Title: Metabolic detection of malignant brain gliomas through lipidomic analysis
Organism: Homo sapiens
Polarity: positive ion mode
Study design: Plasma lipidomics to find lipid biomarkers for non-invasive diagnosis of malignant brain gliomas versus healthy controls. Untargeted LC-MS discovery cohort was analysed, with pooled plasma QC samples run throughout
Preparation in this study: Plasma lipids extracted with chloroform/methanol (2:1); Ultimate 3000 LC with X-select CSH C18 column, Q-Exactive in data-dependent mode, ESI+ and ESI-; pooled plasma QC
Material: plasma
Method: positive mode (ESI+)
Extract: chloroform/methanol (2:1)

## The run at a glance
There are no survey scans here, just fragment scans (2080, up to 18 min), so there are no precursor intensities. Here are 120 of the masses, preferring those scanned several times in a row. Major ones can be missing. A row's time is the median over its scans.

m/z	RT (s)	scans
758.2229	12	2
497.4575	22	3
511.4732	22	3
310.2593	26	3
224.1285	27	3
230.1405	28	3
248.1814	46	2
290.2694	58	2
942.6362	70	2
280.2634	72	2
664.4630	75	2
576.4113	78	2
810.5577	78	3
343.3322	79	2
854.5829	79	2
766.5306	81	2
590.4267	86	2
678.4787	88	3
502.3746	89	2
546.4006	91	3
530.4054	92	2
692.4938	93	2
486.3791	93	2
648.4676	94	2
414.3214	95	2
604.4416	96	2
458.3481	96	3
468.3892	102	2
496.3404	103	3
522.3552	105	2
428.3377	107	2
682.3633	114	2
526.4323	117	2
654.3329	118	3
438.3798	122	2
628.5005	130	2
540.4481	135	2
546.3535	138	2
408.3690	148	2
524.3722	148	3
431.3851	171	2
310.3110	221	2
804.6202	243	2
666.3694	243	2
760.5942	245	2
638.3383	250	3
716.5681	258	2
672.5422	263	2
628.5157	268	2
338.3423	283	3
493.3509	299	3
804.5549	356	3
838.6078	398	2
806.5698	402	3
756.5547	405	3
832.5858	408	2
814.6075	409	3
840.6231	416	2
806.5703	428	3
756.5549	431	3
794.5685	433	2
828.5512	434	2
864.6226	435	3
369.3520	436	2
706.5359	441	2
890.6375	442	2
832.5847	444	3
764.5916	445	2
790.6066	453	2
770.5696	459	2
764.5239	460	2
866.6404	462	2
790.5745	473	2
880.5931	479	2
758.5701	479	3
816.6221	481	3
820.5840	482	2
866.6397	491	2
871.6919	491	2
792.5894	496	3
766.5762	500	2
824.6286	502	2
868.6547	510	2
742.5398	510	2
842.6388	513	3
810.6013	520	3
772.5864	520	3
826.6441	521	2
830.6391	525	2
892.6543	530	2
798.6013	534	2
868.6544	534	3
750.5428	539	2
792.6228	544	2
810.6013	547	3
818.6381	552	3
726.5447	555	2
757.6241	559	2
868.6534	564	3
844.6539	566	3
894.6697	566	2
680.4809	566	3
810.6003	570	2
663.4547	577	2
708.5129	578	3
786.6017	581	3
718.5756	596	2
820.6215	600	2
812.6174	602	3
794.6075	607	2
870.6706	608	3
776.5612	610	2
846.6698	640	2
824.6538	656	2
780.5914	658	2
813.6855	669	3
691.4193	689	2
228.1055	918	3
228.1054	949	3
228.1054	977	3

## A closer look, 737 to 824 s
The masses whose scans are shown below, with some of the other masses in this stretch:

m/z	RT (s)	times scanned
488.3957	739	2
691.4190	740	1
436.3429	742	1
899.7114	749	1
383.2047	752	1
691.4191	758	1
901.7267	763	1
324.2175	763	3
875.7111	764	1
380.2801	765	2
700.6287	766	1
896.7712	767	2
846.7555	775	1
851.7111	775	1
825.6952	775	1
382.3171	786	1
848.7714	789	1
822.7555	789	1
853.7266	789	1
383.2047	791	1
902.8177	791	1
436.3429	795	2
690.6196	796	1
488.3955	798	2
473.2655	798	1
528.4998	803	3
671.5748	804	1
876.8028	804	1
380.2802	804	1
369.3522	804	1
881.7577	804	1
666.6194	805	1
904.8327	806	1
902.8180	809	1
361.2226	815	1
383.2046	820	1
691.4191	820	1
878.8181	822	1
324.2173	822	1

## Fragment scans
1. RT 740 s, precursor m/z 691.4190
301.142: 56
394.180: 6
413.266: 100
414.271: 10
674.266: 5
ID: Ion formula probably C40H60NaO8+. A better scan would help confirm this.

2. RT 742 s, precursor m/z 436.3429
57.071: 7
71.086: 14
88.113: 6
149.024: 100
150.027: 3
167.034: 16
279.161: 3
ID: Likely formula C26H42O4 ([M+NH4]+, ion C26H46NO4+).
Peak formulas, by exact mass:
167.034: C8H7O4+
149.024: C8H5O3+
71.086: C5H11+
57.071: C4H9+
Structure candidates for C26H42O4 [M+NH4]+, most likely first:
Dinonyl phthalate, CCCCCCCCCOC(=O)c1ccccc1C(=O)OCCCCCCCCC, p=11%
Octyl decyl phthalate, CCCCCCCCCCOC(=O)c1ccccc1C(=O)OCCCCCCCC, p=5%
1-O-heptyl 2-O-undecyl benzene-1,2-dicarboxylate, CCCCCCCCCCCOC(=O)c1ccccc1C(=O)OCCCCCCC, p=4%
bis(2-ethylheptyl) benzene-1,2-dicarboxylate, CCCCCC(CC)COC(=O)c1ccccc1C(=O)OCC(CC)CCCCC, p=3%
something else, p=77%

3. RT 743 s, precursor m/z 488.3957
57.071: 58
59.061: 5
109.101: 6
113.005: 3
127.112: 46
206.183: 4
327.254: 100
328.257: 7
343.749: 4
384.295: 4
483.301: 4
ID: Ion formula probably C27H54NO6+.
Peak formulas, by exact mass:
327.254: C19H35O4+
127.112: C8H15O+
109.101: C8H13+
57.071: C4H9+

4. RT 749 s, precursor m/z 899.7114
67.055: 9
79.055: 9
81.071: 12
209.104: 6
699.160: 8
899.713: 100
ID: Ion formula probably C57H96NaO6+.
Peak formulas, by exact mass:
899.713: C57H96NaO6+ precursor
81.071: C6H9+
79.055: C6H7+
67.055: C5H7+

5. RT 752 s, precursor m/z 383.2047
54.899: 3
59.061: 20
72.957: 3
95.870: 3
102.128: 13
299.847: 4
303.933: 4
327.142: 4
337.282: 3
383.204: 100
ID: Ion formula C18H32NaO7+; adduct and structure open. Another ion of the same compound would help confirm this.

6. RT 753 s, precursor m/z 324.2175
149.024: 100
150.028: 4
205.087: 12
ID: [M+NH4]+ of C18H26O4; a weak lead is 2-O-(3-methylbutyl) 1-O-pentyl benzene-1,2-dicarboxylate, CCCCCOC(=O)c1ccccc1C(=O)OCCC(C)C or something close to it. Class: Benzene and substituted derivatives.
Peak formulas, by exact mass:
149.024: C8H5O3+

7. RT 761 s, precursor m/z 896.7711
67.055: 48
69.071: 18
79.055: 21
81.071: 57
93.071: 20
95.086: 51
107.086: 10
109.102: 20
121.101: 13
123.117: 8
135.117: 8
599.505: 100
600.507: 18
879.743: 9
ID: triacylglycerol; TG 54:6; C57H98O6; [M+NH4]+.
Peak formulas, by exact mass:
599.505: C39H67O4+
135.117: C10H15+
123.117: C9H15+
121.101: C9H13+
109.102: C8H13+
107.086: C8H11+
95.086: C7H11+
93.071: C7H9+
81.071: C6H9+
79.055: C6H7+
69.071: C5H9+
67.055: C5H7+

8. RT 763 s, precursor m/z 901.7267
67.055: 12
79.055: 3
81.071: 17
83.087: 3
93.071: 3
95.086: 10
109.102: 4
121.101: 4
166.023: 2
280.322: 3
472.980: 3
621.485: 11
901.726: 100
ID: Elutes with scan 7, and the two masses fit one molecule, C57H98O6, as [M+NH4]+ there and [M+Na]+ here. That would make the ion C57H98NaO6+.
Peak formulas, by exact mass:
901.726: C57H98NaO6+ precursor
121.101: C9H13+
109.102: C8H13+
95.086: C7H11+
93.071: C7H9+
83.087: C6H11+
81.071: C6H9+
79.055: C6H7+
67.055: C5H7+

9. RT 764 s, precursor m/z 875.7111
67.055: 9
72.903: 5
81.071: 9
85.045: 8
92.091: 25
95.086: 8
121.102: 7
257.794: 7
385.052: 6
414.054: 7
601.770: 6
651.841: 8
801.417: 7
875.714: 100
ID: Ion formula C55H96NaO6+; adduct and structure open. A better scan would help confirm this.

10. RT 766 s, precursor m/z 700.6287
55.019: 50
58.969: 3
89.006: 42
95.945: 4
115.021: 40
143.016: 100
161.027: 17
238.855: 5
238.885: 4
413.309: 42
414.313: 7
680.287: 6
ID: Ion formula probably C42H86NO4S+.
Peak formulas, by exact mass:
161.027: C6H9O3S+
143.016: C6H7O2S+
115.021: C5H7OS+
89.006: C3H5OS+
55.019: C3H3O+
Structure candidates for C42H82O4S [M+NH4]+, most likely first:
CC(C)CCCCCCCCCCCCCCCOC(=O)CCSCCC(=O)OCCCCCCCCCCCCCCCC(C)C, p=20%
octadecyl 3-(3-octadecoxy-3-oxopropyl)sulfanylpropanoate, CCCCCCCCCCCCCCCCCCOC(=O)CCSCCC(=O)OCCCCCCCCCCCCCCCCCC, p=11%
CCCCCCCCC(CCCCCCCC)COC(=O)CCSCCC(=O)OCC(CCCCCCCC)CCCCCCCC, p=7%
something else, p=62%

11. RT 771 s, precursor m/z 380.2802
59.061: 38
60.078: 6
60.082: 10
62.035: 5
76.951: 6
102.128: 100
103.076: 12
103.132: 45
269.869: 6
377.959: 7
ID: Ion formula probably C22H38NO4+. A better scan would help confirm this.
Peak formulas, by exact mass:
103.076: C5H11O2+
102.128: C6H16N+
60.082: C3H10N+

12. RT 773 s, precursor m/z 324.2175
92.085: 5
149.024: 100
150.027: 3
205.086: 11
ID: [M+NH4]+ of C18H26O4; a weak lead is 2-O-(3-methylbutyl) 1-O-pentyl benzene-1,2-dicarboxylate, CCCCCOC(=O)c1ccccc1C(=O)OCCC(C)C or something close to it.
Peak formulas, by exact mass:
149.024: C8H5O3+

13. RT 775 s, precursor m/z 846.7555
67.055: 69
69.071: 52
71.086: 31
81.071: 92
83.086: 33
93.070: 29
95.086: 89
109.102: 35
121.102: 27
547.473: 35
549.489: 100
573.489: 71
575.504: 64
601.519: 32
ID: triacylglycerol; TG 50:3; C53H96O6; [M+NH4]+.
Peak formulas, by exact mass:
573.489: C37H65O4+
549.489: C35H65O4+
547.473: C35H63O4+
121.102: C9H13+
109.102: C8H13+
95.086: C7H11+
93.070: C7H9+
83.086: C6H11+
81.071: C6H9+
71.086: C5H11+
69.071: C5H9+
67.055: C5H7+

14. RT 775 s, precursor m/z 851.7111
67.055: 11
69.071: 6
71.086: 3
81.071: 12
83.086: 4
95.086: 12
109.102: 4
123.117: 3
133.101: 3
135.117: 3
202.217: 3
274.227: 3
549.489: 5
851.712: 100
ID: Appears at about the same time as scan 13, and the two masses fit one molecule, C53H96O6, as [M+NH4]+ there and [M+Na]+ here. That would make the ion C53H96NaO6+.
Peak formulas, by exact mass:
851.712: C53H96NaO6+ precursor
135.117: C10H15+
123.117: C9H15+
109.102: C8H13+
95.086: C7H11+
83.086: C6H11+
81.071: C6H9+
71.086: C5H11+
69.071: C5H9+
67.055: C5H7+

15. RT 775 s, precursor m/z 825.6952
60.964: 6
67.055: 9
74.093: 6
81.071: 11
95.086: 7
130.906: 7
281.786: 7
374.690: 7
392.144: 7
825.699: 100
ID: Ion formula probably C48H93N2O8+.

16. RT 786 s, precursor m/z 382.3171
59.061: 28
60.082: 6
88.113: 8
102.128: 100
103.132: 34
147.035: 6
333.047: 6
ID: Small ions: 102.128 C6H16N+, 88.113 C5H14N+, 60.082 C3H10N+, 59.061 C2H7N2+. No formula scored well. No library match.

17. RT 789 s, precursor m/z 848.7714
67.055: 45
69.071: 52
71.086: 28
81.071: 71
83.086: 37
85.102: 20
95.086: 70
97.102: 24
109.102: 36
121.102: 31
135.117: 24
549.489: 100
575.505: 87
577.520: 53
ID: Level 3: TG 50:2 | C53H98O6 | [M+NH4]+.
Peak formulas, by exact mass:
577.520: C37H69O4+
575.505: C37H67O4+
549.489: C35H65O4+
135.117: C10H15+
121.102: C9H13+
109.102: C8H13+
97.102: C7H13+
95.086: C7H11+
85.102: C6H13+
83.086: C6H11+
81.071: C6H9+
71.086: C5H11+
69.071: C5H9+
67.055: C5H7+

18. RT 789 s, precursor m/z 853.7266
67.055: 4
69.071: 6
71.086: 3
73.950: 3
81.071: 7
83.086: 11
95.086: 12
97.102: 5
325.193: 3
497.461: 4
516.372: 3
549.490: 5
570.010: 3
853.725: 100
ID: Elutes with scan 17, and the two masses fit one molecule, C53H98O6, as [M+NH4]+ there and [M+Na]+ here. The ion is then C53H98NaO6+.
Peak formulas, by exact mass:
853.725: C53H98NaO6+ precursor
497.461: C31H61O4+
97.102: C7H13+
95.086: C7H11+
83.086: C6H11+
81.071: C6H9+
71.086: C5H11+
69.071: C5H9+
67.055: C5H7+

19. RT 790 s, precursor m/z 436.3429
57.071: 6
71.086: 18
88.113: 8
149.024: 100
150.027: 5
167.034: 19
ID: Likely formula C26H42O4 ([M+NH4]+, ion C26H46NO4+).
Peak formulas, by exact mass:
167.034: C8H7O4+
149.024: C8H5O3+
71.086: C5H11+
57.071: C4H9+
Structure candidates for C26H42O4 [M+NH4]+, most likely first:
Dinonyl phthalate, CCCCCCCCCOC(=O)c1ccccc1C(=O)OCCCCCCCCC, p=11%
Octyl decyl phthalate, CCCCCCCCCCOC(=O)c1ccccc1C(=O)OCCCCCCCC, p=5%
1-O-heptyl 2-O-undecyl benzene-1,2-dicarboxylate, CCCCCCCCCCCOC(=O)c1ccccc1C(=O)OCCCCCCC, p=4%
bis(2-ethylheptyl) benzene-1,2-dicarboxylate, CCCCCC(CC)COC(=O)c1ccccc1C(=O)OCC(CC)CCCCC, p=3%
something else, p=77%

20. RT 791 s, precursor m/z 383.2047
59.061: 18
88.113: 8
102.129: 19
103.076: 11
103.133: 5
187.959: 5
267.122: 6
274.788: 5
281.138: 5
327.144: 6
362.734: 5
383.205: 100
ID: Ion formula probably C18H32NaO7+. A better scan would help confirm this.

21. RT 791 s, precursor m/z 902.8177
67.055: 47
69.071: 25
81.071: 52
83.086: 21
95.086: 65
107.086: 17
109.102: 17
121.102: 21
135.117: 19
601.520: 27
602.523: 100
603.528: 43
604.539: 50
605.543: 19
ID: Ion formula C57H108NO6+; adduct and structure open.
Peak formulas, by exact mass:
601.520: C39H69O4+
135.117: C10H15+
121.102: C9H13+
109.102: C8H13+
107.086: C8H11+
95.086: C7H11+
83.086: C6H11+
81.071: C6H9+
69.071: C5H9+
67.055: C5H7+

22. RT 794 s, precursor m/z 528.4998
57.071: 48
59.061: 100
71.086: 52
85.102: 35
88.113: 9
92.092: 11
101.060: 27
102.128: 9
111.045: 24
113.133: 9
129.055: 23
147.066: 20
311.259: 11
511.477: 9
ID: Likely formula C32H62O4 ([M+NH4]+, ion C32H66NO4+).
Peak formulas, by exact mass:
511.477: C32H63O4+ loss of NH3
147.066: C6H11O4+
129.055: C6H9O3+
113.133: C8H17+
111.045: C6H7O2+
101.060: C5H9O2+
85.102: C6H13+
71.086: C5H11+
57.071: C4H9+
Structure candidates for C32H62O4 [M+NH4]+, most likely first:
bis(11-methyldodecyl) hexanedioate, CC(C)CCCCCCCCCCOC(=O)CCCCC(=O)OCCCCCCCCCCC(C)C, p=16%
ditridecyl hexanedioate, CCCCCCCCCCCCCOC(=O)CCCCC(=O)OCCCCCCCCCCCCC, p=12%
something else, p=72%

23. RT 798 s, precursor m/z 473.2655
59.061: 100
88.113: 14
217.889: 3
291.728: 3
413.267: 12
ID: Small ions: 88.113 C5H14N+, 59.061 C2H7N2+. Candidate ion formulas, none certain: C26H37N2O6+, score 0.44. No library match.

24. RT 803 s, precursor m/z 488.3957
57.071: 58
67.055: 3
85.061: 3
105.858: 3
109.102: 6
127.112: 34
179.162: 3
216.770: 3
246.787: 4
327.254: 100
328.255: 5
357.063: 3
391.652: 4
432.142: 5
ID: Ion formula probably C27H54NO6+.
Peak formulas, by exact mass:
327.254: C19H35O4+
127.112: C8H15O+
109.102: C8H13+
57.071: C4H9+

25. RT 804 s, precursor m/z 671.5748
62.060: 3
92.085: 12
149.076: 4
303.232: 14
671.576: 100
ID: Ion formula C45H76NaO2+; adduct and structure open. A better scan would help confirm this.

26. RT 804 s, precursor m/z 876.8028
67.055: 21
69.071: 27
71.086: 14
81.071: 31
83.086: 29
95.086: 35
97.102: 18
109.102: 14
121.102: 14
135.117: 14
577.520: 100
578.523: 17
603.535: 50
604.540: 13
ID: Level 3: TG 52:2 | C55H102O6 | [M+NH4]+.
Peak formulas, by exact mass:
577.520: C37H69O4+
135.117: C10H15+
121.102: C9H13+
109.102: C8H13+
97.102: C7H13+
95.086: C7H11+
83.086: C6H11+
81.071: C6H9+
71.086: C5H11+
69.071: C5H9+
67.055: C5H7+

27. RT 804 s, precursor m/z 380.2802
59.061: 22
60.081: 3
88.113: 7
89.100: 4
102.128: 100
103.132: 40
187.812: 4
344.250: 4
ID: Ion formula probably C22H38NO4+. A better scan would help confirm this.
Peak formulas, by exact mass:
102.128: C6H16N+
88.113: C5H14N+

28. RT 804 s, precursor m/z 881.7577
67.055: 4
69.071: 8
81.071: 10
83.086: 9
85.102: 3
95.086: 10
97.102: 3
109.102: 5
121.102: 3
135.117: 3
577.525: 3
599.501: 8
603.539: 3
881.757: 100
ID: Elutes with scan 26, and the two masses fit one molecule, C55H102O6, as [M+NH4]+ there and [M+Na]+ here. That would make the ion C55H102NaO6+.
Peak formulas, by exact mass:
881.757: C55H102NaO6+ precursor
603.539: C39H71O4+
135.117: C10H15+
121.102: C9H13+
109.102: C8H13+
97.102: C7H13+
95.086: C7H11+
85.102: C6H13+
83.086: C6H11+
81.071: C6H9+
69.071: C5H9+
67.055: C5H7+

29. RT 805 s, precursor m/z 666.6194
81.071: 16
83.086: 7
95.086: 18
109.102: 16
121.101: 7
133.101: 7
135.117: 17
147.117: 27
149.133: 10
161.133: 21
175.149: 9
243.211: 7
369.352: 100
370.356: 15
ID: Lipid: CE 18:2 (C45H76O2, [M+NH4]+).
Peak formulas, by exact mass:
243.211: C18H27+
175.149: C13H19+
161.133: C12H17+
149.133: C11H17+
147.117: C11H15+
135.117: C10H15+
133.101: C10H13+
121.101: C9H13+
109.102: C8H13+
95.086: C7H11+
83.086: C6H11+
81.071: C6H9+

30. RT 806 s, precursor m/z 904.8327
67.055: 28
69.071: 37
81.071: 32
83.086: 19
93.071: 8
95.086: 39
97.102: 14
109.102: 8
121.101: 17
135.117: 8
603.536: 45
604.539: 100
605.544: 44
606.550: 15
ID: Ion formula C57H110NO6+; adduct and structure open.
Peak formulas, by exact mass:
603.536: C39H71O4+
135.117: C10H15+
121.101: C9H13+
109.102: C8H13+
97.102: C7H13+
95.086: C7H11+
93.071: C7H9+
83.086: C6H11+
81.071: C6H9+
69.071: C5H9+
67.055: C5H7+

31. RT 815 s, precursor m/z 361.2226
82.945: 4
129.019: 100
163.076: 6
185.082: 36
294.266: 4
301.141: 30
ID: [M+H]+ of C18H32O7, probably Tributyl citrate, CCCCOC(=O)CC(O)(CC(=O)OCCCC)C(=O)OCCCC. Class: Carboxylic acids and derivatives.
Peak formulas, by exact mass:
185.082: C9H13O4+
163.076: C10H11O2+
129.019: C5H5O4+
Structure candidates for C18H32O7 [M+H]+, most likely first:
Tributyl citrate, CCCCOC(=O)CC(O)(CC(=O)OCCCC)C(=O)OCCCC, p=87%
tris(2-methylpropyl) 2-hydroxypropane-1,2,3-tricarboxylate, CC(C)COC(=O)CC(O)(CC(=O)OCC(C)C)C(=O)OCC(C)C, p=4%
something else, p=9%

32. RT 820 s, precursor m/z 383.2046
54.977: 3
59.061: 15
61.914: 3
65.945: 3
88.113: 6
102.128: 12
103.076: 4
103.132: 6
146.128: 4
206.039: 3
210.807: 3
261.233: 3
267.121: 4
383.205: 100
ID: Ion formula probably C18H32NaO7+. A better scan would help confirm this.

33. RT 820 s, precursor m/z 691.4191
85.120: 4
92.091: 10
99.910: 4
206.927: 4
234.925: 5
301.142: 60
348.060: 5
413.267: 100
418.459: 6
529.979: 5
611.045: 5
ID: Ion formula probably C40H60NaO8+.
Peak formulas, by exact mass:
413.267: C24H38NaO4+
301.142: C16H22NaO4+

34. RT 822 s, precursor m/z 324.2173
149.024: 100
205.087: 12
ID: [M+NH4]+ of C18H26O4; a weak lead is 2-O-(3-methylbutyl) 1-O-pentyl benzene-1,2-dicarboxylate, CCCCCOC(=O)c1ccccc1C(=O)OCCC(C)C or something close to it.
Peak formulas, by exact mass:
149.024: C8H5O3+

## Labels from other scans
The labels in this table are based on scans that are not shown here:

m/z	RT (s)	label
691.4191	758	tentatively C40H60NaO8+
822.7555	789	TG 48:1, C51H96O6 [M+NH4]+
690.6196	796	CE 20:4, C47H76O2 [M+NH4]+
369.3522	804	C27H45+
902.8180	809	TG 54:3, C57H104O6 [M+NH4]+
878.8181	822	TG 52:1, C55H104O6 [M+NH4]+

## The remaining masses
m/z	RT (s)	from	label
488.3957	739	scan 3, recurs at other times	tentatively C27H54NO6+ (perhaps background, or a peak's tail)
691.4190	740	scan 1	tentatively C40H60NaO8+
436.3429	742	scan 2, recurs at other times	probably C26H42O4 [M+NH4]+ (perhaps background, or a peak's tail)
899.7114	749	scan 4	tentatively C57H96NaO6+
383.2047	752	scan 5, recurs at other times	probably C18H32NaO7+ (perhaps background, or a peak's tail)
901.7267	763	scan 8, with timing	probably [M+Na]+ of the molecule that gives 896.7712 (TG 54:6)
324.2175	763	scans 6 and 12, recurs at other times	tentatively 2-O-(3-methylbutyl) 1-O-pentyl benzene-1,2-dicarboxylate or an isomer, C18H26O4 [M+NH4]+, usually a lab contaminant (perhaps background, or a peak's tail)
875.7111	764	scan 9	probably C55H96NaO6+
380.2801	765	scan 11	tentatively C22H38NO4+
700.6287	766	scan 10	tentatively C42H86NO4S+
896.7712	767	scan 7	TG 54:6, C57H98O6 [M+NH4]+
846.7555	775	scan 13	TG 50:3, C53H96O6 [M+NH4]+
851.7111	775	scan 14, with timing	probably [M+Na]+ of the molecule that gives 846.7555 (TG 50:3)
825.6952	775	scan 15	tentatively C48H93N2O8+
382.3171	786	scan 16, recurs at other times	unknown (perhaps background, or a peak's tail)
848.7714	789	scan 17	TG 50:2, C53H98O6 [M+NH4]+
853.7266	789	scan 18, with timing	probably [M+Na]+ of the molecule that gives 848.7714 (TG 50:2)
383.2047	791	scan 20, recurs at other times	tentatively C18H32NaO7+ (perhaps background, or a peak's tail)
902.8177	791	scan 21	C57H108NO6+
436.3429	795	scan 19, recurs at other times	probably C26H42O4 [M+NH4]+ (perhaps background, or a peak's tail)
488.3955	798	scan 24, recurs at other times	tentatively C27H54NO6+ (perhaps background, or a peak's tail)
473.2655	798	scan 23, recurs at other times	unknown (perhaps background, or a peak's tail)
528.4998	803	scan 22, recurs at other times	probably C32H62O4 [M+NH4]+ (perhaps background, or a peak's tail)
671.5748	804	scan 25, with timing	probably [M+Na]+ of the molecule that gives 666.6194 (CE 18:2)
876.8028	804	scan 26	TG 52:2, C55H102O6 [M+NH4]+
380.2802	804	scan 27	tentatively C22H38NO4+
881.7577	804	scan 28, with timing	probably [M+Na]+ of the molecule that gives 876.8028 (TG 52:2)
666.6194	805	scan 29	CE 18:2, C45H76O2 [M+NH4]+
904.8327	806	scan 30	C57H110NO6+
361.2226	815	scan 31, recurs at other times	likely Tributyl citrate, C18H32O7 [M+H]+, usually a lab contaminant (perhaps background, or a peak's tail)
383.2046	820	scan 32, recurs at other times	tentatively C18H32NaO7+ (perhaps background, or a peak's tail)
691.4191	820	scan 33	tentatively C40H60NaO8+
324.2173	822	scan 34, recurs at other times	tentatively 2-O-(3-methylbutyl) 1-O-pentyl benzene-1,2-dicarboxylate or an isomer, C18H26O4 [M+NH4]+, usually a lab contaminant (perhaps background, or a peak's tail)

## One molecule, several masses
- At 767 s, 2 masses probably come from one molecule, TG 54:6 (C57H98O6): 896.7712 [M+NH4]+ and 901.7267 [M+Na]+.
- At 775 s, 2 masses probably come from one molecule, TG 50:3 (C53H96O6): 846.7555 [M+NH4]+ and 851.7111 [M+Na]+.
- At 789 s, 2 masses probably come from one molecule, TG 50:2 (C53H98O6): 848.7714 [M+NH4]+ and 853.7266 [M+Na]+.
- At 804 s, 2 masses probably come from one molecule, TG 52:2 (C55H102O6): 876.8028 [M+NH4]+ and 881.7577 [M+Na]+.
- At 805 s, 2 masses probably come from one molecule, CE 18:2 (C45H76O2): 666.6194 [M+NH4]+ and 671.5748 [M+Na]+.